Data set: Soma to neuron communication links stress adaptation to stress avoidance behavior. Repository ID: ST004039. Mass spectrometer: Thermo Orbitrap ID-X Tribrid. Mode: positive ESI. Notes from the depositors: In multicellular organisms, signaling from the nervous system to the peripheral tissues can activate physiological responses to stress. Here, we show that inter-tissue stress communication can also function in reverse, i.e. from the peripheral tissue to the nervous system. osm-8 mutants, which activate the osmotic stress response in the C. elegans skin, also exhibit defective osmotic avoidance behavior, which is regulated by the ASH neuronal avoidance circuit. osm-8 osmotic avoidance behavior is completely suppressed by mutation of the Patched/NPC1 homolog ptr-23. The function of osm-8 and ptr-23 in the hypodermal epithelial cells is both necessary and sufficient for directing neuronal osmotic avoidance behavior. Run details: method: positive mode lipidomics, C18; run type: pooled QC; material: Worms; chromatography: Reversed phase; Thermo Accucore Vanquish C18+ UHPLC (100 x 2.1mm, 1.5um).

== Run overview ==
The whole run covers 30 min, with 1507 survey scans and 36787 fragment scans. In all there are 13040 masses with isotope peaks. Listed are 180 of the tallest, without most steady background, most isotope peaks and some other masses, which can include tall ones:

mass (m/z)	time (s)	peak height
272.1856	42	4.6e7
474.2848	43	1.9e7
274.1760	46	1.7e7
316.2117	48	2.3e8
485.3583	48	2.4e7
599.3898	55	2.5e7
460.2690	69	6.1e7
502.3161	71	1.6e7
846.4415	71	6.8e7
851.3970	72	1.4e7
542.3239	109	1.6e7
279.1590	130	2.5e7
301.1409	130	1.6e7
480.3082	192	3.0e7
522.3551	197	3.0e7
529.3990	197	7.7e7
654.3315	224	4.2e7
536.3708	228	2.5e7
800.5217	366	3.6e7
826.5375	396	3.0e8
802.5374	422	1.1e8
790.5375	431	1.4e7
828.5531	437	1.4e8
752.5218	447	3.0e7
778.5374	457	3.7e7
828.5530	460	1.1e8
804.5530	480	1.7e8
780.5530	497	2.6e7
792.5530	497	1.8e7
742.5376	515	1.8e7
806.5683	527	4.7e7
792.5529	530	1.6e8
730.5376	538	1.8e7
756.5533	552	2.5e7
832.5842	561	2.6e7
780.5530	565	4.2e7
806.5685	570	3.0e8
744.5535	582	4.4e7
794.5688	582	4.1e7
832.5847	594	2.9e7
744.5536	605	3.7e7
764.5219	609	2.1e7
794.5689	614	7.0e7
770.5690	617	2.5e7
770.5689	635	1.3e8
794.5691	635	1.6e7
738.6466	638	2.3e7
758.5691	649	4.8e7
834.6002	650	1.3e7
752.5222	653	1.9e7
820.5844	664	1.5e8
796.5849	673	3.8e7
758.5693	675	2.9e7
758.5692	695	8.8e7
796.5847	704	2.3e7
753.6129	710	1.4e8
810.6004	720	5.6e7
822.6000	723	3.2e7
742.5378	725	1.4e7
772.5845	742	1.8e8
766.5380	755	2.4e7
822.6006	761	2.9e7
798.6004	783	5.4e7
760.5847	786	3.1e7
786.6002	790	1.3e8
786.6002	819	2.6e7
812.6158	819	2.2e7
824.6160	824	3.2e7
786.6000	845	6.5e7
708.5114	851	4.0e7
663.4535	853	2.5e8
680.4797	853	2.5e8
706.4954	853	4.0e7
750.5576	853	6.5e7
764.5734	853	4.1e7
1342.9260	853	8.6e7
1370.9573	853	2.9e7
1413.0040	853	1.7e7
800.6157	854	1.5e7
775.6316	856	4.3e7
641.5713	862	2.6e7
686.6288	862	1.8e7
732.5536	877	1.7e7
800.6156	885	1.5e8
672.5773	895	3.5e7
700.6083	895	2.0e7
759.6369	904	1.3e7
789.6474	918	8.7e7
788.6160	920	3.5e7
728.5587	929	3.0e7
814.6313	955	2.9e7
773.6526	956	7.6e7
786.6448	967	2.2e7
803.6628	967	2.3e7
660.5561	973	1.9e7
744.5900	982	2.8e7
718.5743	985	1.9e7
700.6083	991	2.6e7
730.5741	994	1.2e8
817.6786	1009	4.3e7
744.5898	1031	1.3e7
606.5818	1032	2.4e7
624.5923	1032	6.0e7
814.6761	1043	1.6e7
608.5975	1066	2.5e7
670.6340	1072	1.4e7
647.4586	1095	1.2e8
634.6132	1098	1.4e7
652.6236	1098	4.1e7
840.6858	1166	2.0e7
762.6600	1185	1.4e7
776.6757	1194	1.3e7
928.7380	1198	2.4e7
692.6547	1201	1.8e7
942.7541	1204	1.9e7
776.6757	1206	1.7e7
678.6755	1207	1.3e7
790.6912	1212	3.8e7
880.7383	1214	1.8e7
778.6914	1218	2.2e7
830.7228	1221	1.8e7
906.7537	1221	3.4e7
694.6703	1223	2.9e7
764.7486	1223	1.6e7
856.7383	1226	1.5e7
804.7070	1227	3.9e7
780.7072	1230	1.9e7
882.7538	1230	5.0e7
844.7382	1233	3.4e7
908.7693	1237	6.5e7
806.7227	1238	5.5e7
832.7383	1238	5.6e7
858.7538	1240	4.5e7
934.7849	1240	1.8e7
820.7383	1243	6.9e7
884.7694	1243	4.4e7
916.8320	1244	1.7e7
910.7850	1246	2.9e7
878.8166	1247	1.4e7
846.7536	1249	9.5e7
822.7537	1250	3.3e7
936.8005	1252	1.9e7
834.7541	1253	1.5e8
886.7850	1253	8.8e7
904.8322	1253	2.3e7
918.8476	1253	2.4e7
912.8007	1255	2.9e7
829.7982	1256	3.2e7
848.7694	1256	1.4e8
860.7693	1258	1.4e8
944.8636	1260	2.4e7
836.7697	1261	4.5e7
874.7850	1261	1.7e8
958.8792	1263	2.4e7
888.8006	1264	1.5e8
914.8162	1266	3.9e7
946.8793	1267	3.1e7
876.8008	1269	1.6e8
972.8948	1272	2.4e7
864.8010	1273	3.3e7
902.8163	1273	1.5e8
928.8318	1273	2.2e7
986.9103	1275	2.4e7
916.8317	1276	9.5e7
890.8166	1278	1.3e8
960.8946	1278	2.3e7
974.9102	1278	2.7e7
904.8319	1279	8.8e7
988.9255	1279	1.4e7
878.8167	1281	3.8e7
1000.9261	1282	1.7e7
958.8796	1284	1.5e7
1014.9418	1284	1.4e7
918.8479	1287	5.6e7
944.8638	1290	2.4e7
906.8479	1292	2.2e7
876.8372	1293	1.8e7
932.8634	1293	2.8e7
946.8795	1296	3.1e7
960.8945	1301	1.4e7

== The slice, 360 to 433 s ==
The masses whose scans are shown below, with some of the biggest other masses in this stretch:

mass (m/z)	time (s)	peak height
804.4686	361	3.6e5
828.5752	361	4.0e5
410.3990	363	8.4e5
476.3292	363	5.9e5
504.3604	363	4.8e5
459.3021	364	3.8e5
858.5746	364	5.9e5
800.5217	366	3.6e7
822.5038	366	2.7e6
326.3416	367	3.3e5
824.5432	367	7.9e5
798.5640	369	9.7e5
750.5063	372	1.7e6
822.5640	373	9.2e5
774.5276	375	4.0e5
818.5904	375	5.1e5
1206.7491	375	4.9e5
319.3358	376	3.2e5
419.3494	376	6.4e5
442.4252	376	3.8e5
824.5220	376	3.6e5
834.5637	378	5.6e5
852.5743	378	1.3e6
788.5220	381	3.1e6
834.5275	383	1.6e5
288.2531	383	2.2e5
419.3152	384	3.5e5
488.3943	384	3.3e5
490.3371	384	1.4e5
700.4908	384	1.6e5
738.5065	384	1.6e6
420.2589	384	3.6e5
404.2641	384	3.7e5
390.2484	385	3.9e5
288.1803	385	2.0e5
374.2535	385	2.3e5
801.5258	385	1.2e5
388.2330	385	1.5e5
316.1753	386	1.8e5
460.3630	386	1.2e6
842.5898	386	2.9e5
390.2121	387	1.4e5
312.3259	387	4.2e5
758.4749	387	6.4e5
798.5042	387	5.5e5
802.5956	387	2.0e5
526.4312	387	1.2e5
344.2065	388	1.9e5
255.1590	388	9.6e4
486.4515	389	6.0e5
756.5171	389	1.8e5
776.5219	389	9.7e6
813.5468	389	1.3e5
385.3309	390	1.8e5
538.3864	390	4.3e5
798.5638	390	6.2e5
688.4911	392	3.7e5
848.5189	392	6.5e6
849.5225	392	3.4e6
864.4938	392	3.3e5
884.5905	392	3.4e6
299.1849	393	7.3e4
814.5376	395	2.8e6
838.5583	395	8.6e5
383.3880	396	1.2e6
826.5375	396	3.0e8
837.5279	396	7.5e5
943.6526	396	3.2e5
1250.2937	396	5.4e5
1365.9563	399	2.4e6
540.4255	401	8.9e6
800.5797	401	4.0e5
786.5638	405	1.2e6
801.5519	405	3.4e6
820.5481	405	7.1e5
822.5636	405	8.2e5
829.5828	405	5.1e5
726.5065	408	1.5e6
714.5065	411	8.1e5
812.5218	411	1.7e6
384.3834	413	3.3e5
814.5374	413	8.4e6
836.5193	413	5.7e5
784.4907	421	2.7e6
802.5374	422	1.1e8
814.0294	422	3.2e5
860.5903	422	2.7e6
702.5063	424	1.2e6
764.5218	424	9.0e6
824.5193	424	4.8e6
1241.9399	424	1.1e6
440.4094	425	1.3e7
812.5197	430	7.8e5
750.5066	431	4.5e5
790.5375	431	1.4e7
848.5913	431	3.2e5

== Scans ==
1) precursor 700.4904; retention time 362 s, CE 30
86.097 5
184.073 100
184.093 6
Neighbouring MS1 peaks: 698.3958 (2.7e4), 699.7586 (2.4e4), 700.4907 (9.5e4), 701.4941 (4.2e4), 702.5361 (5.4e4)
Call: Fragments are those of a phosphatidylcholine. Mass fits PC 30:3, C38H70NO8P, as [M+H]+. Only the total of carbons and double bonds is known.
Annotated peaks:
184.073 C5H15NO4P+
86.097 C5H12N+

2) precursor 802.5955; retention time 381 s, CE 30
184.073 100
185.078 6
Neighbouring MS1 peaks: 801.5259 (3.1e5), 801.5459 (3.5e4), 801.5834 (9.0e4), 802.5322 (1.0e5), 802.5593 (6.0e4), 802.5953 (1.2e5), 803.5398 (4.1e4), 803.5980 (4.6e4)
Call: [M+H]+ of PC 36:2;O, C44H84NO9P.
Annotated peaks:
184.073 C5H15NO4P+

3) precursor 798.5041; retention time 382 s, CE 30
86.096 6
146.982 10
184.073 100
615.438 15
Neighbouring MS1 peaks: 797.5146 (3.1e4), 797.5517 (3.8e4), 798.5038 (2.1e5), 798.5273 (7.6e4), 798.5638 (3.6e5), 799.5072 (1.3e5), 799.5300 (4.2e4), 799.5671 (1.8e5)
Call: Composition C44H74NNaO8P+; not identified further.
Annotated peaks:
146.982 C2H5NaO4P+
86.096 C5H12N+

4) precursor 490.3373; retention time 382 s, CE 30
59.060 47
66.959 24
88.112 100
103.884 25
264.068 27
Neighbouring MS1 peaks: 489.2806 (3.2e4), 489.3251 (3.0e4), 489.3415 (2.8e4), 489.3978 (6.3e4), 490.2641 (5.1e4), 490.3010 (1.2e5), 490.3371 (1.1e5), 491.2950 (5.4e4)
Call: By mass alone: 88.112 C5H14N+, 59.060 C2H7N2+. The spectrum may be mixed.

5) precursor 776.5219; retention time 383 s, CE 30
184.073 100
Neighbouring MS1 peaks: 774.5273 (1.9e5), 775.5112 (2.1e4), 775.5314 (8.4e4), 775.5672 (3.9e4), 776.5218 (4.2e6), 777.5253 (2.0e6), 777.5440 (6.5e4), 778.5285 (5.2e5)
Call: Likely formula C44H74NO8P ([M+H]+, ion C44H75NO8P+). Class: Glycerophospholipids.
Annotated peaks:
184.073 C5H15NO4P+

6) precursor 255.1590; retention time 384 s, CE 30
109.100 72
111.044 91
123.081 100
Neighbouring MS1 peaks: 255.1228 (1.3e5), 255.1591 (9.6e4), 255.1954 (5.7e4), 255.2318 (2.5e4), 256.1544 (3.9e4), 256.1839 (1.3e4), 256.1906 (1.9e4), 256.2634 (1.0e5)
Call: Composition C14H23O4+; not identified further. The spectrum may be mixed.
Annotated peaks:
123.081 C8H11O+
111.044 C6H7O2+
109.100 C8H13+

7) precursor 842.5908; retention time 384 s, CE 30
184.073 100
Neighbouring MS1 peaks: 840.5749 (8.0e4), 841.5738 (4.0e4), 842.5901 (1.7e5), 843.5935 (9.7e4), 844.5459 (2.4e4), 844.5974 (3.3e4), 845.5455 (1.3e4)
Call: Likely formula C46H84NO10P ([M+H]+, ion C46H85NO10P+).
Annotated peaks:
184.073 C5H15NO4P+

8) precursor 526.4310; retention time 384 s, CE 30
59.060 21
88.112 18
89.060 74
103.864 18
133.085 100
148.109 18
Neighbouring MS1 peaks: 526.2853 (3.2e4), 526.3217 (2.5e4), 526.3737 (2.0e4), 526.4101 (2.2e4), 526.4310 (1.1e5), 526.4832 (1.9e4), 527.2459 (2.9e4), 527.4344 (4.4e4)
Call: Ion formula probably C27H60NO8+. This scan alone may not settle the call. The spectrum may be mixed.

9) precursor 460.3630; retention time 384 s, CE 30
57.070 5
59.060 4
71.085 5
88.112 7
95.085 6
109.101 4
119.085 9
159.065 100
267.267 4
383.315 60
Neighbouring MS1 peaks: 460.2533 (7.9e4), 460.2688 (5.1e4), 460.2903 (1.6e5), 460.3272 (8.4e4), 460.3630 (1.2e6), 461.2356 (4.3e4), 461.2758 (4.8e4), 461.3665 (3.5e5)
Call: Composition C25H50NO6+; not identified further. Class: Glycerolipids.
Annotated peaks:
383.315 C23H43O4+ (loss of C2H7NO2)
267.267 C18H35O+
159.065 C7H11O4+
119.085 C9H11+
109.101 C8H13+
95.085 C7H11+
71.085 C5H11+
57.070 C4H9+

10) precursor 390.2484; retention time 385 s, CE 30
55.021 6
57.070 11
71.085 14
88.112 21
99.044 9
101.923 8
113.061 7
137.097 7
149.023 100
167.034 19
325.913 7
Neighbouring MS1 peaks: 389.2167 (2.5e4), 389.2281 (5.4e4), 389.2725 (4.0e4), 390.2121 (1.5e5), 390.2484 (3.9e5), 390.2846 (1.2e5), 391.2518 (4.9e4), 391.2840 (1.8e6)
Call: By mass alone: 99.044 C5H7O2+, 88.112 C5H14N+, 71.085 C5H11+, 57.070 C4H9+.

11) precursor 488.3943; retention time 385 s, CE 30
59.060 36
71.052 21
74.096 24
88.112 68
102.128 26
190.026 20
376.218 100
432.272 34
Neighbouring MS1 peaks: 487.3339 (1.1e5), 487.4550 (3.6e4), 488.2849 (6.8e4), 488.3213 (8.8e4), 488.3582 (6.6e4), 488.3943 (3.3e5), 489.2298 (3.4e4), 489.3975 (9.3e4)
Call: By mass alone: 88.112 C5H14N+, 74.096 C4H12N+, 59.060 C2H7N2+.

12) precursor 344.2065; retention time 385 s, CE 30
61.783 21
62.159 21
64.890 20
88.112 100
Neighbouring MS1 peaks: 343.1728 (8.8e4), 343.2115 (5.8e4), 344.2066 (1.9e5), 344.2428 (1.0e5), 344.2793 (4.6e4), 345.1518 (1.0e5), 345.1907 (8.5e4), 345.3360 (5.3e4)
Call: Ion formula probably C17H30NO6+. Another ion of the same compound would help confirm this. The spectrum may be mixed.
Annotated peaks:
88.112 C5H14N+

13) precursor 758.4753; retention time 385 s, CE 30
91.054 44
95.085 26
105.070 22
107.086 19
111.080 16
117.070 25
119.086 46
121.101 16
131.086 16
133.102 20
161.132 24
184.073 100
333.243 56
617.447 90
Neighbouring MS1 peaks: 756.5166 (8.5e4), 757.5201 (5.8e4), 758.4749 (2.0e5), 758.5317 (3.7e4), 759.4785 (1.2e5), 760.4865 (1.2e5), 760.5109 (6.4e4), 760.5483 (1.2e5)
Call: Composition C43H69NO8P+; not identified further.
Annotated peaks:
184.073 C5H15NO4P+
161.132 C12H17+
133.102 C10H13+
131.086 C10H11+
121.101 C9H13+
119.086 C9H11+
117.070 C9H9+
111.080 C7H11O+
107.086 C8H11+
105.070 C8H9+
95.085 C7H11+
91.054 C7H7+

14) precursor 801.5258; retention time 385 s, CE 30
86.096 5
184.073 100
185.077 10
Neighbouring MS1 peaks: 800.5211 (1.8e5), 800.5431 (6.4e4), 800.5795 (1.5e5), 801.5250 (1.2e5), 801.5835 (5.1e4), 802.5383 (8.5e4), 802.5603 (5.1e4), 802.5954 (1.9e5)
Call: Probably PC 38:9, C46H74NO8P, as [M+H]+. The selected precursor is its M+1 isotope peak.

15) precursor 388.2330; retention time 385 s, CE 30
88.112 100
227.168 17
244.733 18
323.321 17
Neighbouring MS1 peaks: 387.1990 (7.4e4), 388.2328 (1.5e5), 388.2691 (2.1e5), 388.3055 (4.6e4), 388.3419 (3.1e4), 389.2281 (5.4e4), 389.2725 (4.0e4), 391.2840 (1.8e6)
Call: Ion formula probably C19H34NO7+. Another ion of the same compound would help confirm this. The spectrum may be mixed.
Annotated peaks:
88.112 C5H14N+

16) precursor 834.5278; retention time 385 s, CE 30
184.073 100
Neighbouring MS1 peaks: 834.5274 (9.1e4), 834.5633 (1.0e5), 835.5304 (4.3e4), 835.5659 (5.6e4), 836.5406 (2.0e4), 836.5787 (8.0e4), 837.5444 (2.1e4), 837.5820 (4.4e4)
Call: Ion formula probably C46H77NO10P+. The spectrum may be mixed.
Chance of each structure for C46H76NO10P [M+H]+:
CCC=CCC=CCC=CCCCCCCCC(=O)OCC(COP(=O)([O-])OCC[N+](C)(C)C)OC(=O)CCCC=CCC1C=CC(=O)C1C=CC(O)CCCCC, p=0.08
CCCCCC=CCC=CCC=CCCCCC(=O)OCC(COP(=O)([O-])OCC[N+](C)(C)C)OC(=O)CCCC=CCC1C=CC(=O)C1C=CC(O)CCCCC, p=0.05
something else, p=0.87
Annotated peaks:
184.073 C5H15NO4P+

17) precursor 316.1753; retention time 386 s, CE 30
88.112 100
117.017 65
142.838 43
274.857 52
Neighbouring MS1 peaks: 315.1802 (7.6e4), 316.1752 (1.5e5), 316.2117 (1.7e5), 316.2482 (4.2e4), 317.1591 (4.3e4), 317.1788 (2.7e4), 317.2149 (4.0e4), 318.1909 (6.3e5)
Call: Ion formula probably C15H26NO6+. This scan alone may not settle the call. The spectrum may be mixed.

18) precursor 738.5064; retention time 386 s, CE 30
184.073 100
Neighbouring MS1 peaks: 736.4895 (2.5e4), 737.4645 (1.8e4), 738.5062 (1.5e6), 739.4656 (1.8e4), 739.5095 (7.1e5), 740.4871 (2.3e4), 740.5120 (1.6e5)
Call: Likely formula C41H72NO8P ([M+H]+, ion C41H73NO8P+).
Annotated peaks:
184.073 C5H15NO4P+

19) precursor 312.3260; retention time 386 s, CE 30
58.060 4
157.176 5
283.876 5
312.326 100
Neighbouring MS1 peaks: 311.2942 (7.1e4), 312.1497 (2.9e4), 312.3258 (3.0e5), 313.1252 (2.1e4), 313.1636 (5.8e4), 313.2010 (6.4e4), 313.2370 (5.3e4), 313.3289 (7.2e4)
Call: Ion formula probably C20H42NO+. This scan alone may not settle the call.

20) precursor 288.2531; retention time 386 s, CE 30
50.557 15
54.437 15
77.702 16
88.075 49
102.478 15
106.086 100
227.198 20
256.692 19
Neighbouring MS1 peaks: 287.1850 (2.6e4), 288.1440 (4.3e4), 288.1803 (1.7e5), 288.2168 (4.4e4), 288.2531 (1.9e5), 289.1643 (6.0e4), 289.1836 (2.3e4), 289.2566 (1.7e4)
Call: [M+H]+ of C16H33NO3: Lauryl diethanolamide, CCCCCCCCCCCC(=O)N(CCO)CCO, or an isomer much like it. Class: Fatty Acyls. The spectrum may be mixed.
Chance of each structure for C16H33NO3 [M+H]+:
Lauryl diethanolamide, CCCCCCCCCCCC(=O)N(CCO)CCO, p=0.16
something else, p=0.84
Annotated peaks:
106.086 C4H12NO2+
88.075 C4H10NO+

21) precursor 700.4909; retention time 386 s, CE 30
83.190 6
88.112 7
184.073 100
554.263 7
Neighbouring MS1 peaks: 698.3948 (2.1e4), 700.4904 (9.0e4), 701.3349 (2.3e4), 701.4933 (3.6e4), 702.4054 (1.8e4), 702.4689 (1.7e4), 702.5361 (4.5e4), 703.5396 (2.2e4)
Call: Probably PC 30:3, C38H70NO8P, as [M+H]+.
Annotated peaks:
184.073 C5H15NO4P+
88.112 C5H14N+

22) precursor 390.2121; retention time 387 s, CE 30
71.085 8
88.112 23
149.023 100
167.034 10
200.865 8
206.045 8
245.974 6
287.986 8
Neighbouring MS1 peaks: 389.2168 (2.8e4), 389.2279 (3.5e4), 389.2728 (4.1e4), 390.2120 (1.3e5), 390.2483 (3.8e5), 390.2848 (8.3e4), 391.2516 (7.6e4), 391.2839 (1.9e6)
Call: By mass alone: 88.112 C5H14N+, 71.085 C5H11+. The spectrum may be mixed.

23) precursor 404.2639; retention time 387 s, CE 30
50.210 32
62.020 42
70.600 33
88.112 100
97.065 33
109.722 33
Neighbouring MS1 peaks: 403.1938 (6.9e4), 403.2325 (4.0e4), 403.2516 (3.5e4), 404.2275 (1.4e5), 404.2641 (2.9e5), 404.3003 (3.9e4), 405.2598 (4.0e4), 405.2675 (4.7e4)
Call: Ion formula probably C20H38NO7+. This scan alone may not settle the call. Some main peaks are unassigned, so the spectrum may be mixed.

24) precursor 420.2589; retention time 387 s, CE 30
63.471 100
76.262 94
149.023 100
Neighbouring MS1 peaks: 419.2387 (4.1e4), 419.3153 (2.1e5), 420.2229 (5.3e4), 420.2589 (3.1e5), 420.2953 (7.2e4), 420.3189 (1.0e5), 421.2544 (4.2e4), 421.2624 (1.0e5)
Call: Ion formula probably C20H38NO8+. This scan alone may not settle the call. Some main peaks are unassigned, so the spectrum may be mixed.

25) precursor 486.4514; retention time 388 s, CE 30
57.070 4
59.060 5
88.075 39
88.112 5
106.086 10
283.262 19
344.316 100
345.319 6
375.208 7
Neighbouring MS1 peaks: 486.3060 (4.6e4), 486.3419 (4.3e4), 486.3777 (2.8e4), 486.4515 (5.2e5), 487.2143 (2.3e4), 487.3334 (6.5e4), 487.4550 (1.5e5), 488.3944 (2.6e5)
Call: Ion formula probably C29H60NO4+.
Annotated peaks:
344.316 C20H42NO3+
283.262 C18H35O2+
106.086 C4H12NO2+
88.112 C5H14N+
88.075 C4H10NO+
57.070 C4H9+

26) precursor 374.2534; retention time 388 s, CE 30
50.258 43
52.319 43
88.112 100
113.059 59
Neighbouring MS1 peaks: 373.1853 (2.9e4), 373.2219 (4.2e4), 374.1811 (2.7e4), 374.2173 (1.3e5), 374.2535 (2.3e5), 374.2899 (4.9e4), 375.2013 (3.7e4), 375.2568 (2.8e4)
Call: Ion formula probably C19H36NO6+. This scan alone may not settle the call.
Annotated peaks:
113.059 C6H9O2+
88.112 C5H14N+

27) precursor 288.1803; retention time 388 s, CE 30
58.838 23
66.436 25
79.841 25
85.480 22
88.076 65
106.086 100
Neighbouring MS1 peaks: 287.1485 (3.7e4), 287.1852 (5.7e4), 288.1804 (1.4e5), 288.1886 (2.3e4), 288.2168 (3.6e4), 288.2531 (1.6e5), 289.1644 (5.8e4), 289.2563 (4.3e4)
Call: Composition C14H26NO5+; not identified further. The spectrum may be mixed.
Annotated peaks:
106.086 C4H12NO2+
88.076 C4H10NO+

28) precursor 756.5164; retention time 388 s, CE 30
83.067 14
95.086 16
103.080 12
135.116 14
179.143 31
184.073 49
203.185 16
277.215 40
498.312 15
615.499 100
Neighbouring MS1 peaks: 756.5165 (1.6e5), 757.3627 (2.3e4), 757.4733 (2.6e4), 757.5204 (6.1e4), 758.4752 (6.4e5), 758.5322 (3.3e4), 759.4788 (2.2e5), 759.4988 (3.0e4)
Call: Composition C41H75NO9P+; not identified further. Class: Glycerophospholipids.
Annotated peaks:
277.215 C18H29O2+
184.073 C5H15NO4P+
179.143 C12H19O+
135.116 C10H15+
95.086 C7H11+

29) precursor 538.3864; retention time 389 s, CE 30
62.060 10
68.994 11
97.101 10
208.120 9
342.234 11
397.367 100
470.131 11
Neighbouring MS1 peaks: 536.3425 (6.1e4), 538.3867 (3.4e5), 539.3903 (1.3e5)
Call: LPE 22:0, C27H56NO7P, [M+H]+; lysophosphatidylethanolamine by its class-specific fragments. Branching and the place of the chain on the backbone are not determined.
Annotated peaks:
397.367 C25H49O3+
97.101 C7H13+
62.060 C2H8NO+

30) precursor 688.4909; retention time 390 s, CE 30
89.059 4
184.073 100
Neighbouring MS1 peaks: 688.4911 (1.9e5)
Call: Composition C37H71NO8P+; not identified further.
Annotated peaks:
184.073 C5H15NO4P+

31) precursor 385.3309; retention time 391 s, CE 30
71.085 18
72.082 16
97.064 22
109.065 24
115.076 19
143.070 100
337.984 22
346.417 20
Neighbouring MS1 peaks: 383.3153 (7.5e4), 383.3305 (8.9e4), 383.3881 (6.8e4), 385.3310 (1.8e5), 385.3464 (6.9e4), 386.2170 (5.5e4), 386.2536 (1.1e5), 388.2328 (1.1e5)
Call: Likely formula C23H44O4 ([M+H]+, ion C23H45O4+).
Chance of each structure for C23H44O4 [M+H]+:
bis(2-ethylhexyl) heptanedioate, CCCCC(CC)COC(=O)CCCCCC(=O)OCC(CC)CCCC, p=0.13
bis(2-ethylhexyl) 3-methylhexanedioate, CCCCC(CC)COC(=O)CCC(C)CC(=O)OCC(CC)CCCC, p=0.03
something else, p=0.84
Annotated peaks:
143.070 C7H11O3+
115.076 C6H11O2+
109.065 C7H9O+
97.064 C6H9O+
71.085 C5H11+

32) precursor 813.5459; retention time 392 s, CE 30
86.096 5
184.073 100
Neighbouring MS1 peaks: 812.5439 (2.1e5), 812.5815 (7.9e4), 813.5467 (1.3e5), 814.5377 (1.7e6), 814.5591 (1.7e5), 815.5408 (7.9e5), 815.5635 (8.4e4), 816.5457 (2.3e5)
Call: Ion formula probably C44H79NO10P+. The selected precursor is its M+1 isotope peak.

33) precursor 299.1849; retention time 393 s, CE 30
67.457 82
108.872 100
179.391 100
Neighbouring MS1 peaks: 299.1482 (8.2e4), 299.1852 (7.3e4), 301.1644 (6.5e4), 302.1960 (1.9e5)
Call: Ion formula probably C16H27O5+. Another ion of the same compound would help confirm this. Some main peaks are unassigned, so the spectrum may be mixed. The spectrum may be mixed.

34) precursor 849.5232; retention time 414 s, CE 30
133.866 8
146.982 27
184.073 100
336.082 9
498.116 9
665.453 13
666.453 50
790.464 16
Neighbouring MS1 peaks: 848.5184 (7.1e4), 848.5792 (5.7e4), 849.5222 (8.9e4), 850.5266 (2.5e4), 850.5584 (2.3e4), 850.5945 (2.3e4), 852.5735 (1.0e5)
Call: Composition C48H76NNaO8P+; not identified further. Class: Glycerophospholipids. The selected precursor is its M+1 isotope peak.

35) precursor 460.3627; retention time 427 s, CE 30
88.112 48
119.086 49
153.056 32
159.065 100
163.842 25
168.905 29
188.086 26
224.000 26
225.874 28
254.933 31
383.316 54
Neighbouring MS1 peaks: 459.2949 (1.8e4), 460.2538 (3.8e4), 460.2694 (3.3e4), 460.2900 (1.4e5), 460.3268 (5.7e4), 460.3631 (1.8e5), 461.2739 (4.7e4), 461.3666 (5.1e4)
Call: Ion formula probably C25H50NO6+. The spectrum may be mixed.
Annotated peaks:
383.316 C23H43O4+ (loss of C2H7NO2)
159.065 C7H11O4+
119.086 C9H11+

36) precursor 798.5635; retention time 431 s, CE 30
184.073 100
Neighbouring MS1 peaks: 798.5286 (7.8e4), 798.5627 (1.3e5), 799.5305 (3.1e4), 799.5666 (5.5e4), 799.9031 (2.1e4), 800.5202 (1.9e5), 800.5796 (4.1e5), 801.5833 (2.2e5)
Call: [M+H]+ of PC 36:4;O, C44H80NO9P.
Annotated peaks:
184.073 C5H15NO4P+

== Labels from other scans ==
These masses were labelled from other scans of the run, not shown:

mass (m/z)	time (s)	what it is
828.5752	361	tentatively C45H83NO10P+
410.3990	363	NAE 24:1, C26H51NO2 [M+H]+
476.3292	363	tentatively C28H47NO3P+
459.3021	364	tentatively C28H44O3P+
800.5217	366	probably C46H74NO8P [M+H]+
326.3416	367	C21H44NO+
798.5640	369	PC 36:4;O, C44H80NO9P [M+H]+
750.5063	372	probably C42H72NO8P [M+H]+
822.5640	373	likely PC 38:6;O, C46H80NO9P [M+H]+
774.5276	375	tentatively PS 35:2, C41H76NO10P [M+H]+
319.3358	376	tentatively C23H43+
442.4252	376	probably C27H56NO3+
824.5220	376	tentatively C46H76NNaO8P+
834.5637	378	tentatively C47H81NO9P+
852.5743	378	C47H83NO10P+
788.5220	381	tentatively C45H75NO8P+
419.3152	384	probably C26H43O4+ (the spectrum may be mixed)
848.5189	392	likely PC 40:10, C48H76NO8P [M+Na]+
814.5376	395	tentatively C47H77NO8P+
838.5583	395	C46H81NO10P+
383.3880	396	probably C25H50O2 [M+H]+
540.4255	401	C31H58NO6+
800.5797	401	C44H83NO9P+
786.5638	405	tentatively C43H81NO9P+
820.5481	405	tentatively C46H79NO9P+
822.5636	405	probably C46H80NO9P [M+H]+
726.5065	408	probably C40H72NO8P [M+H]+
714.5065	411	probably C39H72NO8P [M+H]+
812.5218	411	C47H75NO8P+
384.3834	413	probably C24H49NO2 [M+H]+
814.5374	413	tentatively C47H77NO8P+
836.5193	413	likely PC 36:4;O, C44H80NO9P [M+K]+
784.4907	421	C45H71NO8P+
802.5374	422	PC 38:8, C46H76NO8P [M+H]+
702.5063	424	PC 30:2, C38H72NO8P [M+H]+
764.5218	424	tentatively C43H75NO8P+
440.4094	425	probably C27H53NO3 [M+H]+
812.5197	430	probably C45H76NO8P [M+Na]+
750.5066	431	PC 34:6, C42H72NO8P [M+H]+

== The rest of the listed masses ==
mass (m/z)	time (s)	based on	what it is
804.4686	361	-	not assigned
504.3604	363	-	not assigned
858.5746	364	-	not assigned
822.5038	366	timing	probably [M+Na]+ of the molecule that gives 800.5217 (C46H74NO8P)
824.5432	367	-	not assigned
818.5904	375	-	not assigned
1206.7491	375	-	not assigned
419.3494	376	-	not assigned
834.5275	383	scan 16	tentatively C46H77NO10P+ (the spectrum may be mixed)
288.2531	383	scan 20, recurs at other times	Lauryl diethanolamide or an isomer, C16H33NO3 [M+H]+ (the spectrum may be mixed), usually a lab contaminant (perhaps background, or a peak's tail)
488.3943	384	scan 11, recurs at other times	not assigned (perhaps background, or a peak's tail)
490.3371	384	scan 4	not assigned
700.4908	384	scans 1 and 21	PC 30:3, C38H70NO8P [M+H]+
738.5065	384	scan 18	probably C41H72NO8P [M+H]+
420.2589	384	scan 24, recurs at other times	tentatively C20H38NO8+ (the spectrum may be mixed) (perhaps background, or a peak's tail)
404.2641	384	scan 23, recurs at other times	tentatively C20H38NO7+ (the spectrum may be mixed) (perhaps background, or a peak's tail)
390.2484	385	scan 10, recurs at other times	not assigned (perhaps background, or a peak's tail)
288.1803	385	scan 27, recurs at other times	C14H26NO5+ (the spectrum may be mixed) (perhaps background, or a peak's tail)
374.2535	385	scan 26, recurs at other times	tentatively C19H36NO6+ (perhaps background, or a peak's tail)
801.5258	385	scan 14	perhaps an isotope peak of C46H75NO8P+
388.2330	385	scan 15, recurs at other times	tentatively C19H34NO7+ (the spectrum may be mixed) (perhaps background, or a peak's tail)
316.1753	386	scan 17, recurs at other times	tentatively C15H26NO6+ (the spectrum may be mixed) (perhaps background, or a peak's tail)
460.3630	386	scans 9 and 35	C25H50NO6+
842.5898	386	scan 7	probably C46H84NO10P [M+H]+
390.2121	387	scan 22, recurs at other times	not assigned (perhaps background, or a peak's tail)
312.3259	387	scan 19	tentatively C20H42NO+
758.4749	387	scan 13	C43H69NO8P+
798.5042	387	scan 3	C44H74NNaO8P+
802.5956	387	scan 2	PC 36:2;O, C44H84NO9P [M+H]+
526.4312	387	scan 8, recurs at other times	tentatively C27H60NO8+ (the spectrum may be mixed) (perhaps background, or a peak's tail)
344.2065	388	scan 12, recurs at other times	tentatively C17H30NO6+ (the spectrum may be mixed) (perhaps background, or a peak's tail)
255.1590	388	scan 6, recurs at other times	C14H23O4+ (the spectrum may be mixed) (perhaps background, or a peak's tail)
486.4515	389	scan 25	tentatively C29H60NO4+
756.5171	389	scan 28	C41H75NO9P+
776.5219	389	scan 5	probably C44H74NO8P [M+H]+
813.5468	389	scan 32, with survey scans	probably an isotope peak of 812.5434
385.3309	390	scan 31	probably C23H44O4 [M+H]+
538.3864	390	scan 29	LPE 22:0, C27H56NO7P [M+H]+
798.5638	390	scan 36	PC 36:4;O, C44H80NO9P [M+H]+
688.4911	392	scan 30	C37H71NO8P+
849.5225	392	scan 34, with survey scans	probably an isotope peak of 848.5189
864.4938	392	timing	probably [M+K]+ of the molecule that gives 848.5189 (likely PC 40:10)
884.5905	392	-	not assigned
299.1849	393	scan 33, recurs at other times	tentatively C16H27O5+ (the spectrum may be mixed) (perhaps background, or a peak's tail)
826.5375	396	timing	probably [M+H]+ of the molecule that gives 848.5189 (likely PC 40:10)
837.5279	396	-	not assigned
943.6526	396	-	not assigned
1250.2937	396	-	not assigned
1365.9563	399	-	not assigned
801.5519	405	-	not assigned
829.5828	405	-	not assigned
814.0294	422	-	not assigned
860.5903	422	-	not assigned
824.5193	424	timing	probably [M+Na]+ of the molecule that gives 802.5374 (PC 38:8)
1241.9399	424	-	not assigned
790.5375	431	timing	probably [M+H]+ of the molecule that gives 812.5197 (C45H76NO8P)
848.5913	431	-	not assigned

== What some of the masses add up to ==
- At 366 s, 2 masses probably come from one molecule, C46H74NO8P: 800.5217 [M+H]+ and 822.5038 [M+Na]+.
- At 392 s, 3 masses probably come from one molecule, likely PC 40:10 (C48H76NO8P): 848.5189 [M+Na]+, 826.5375 [M+H]+ and 864.4938 [M+K]+.
- At 422 s, 2 masses probably come from one molecule, PC 38:8 (C46H76NO8P): 802.5374 [M+H]+ and 824.5193 [M+Na]+.
- At 430 s, 2 masses probably come from one molecule, C45H76NO8P: 812.5197 [M+Na]+ and 790.5375 [M+H]+.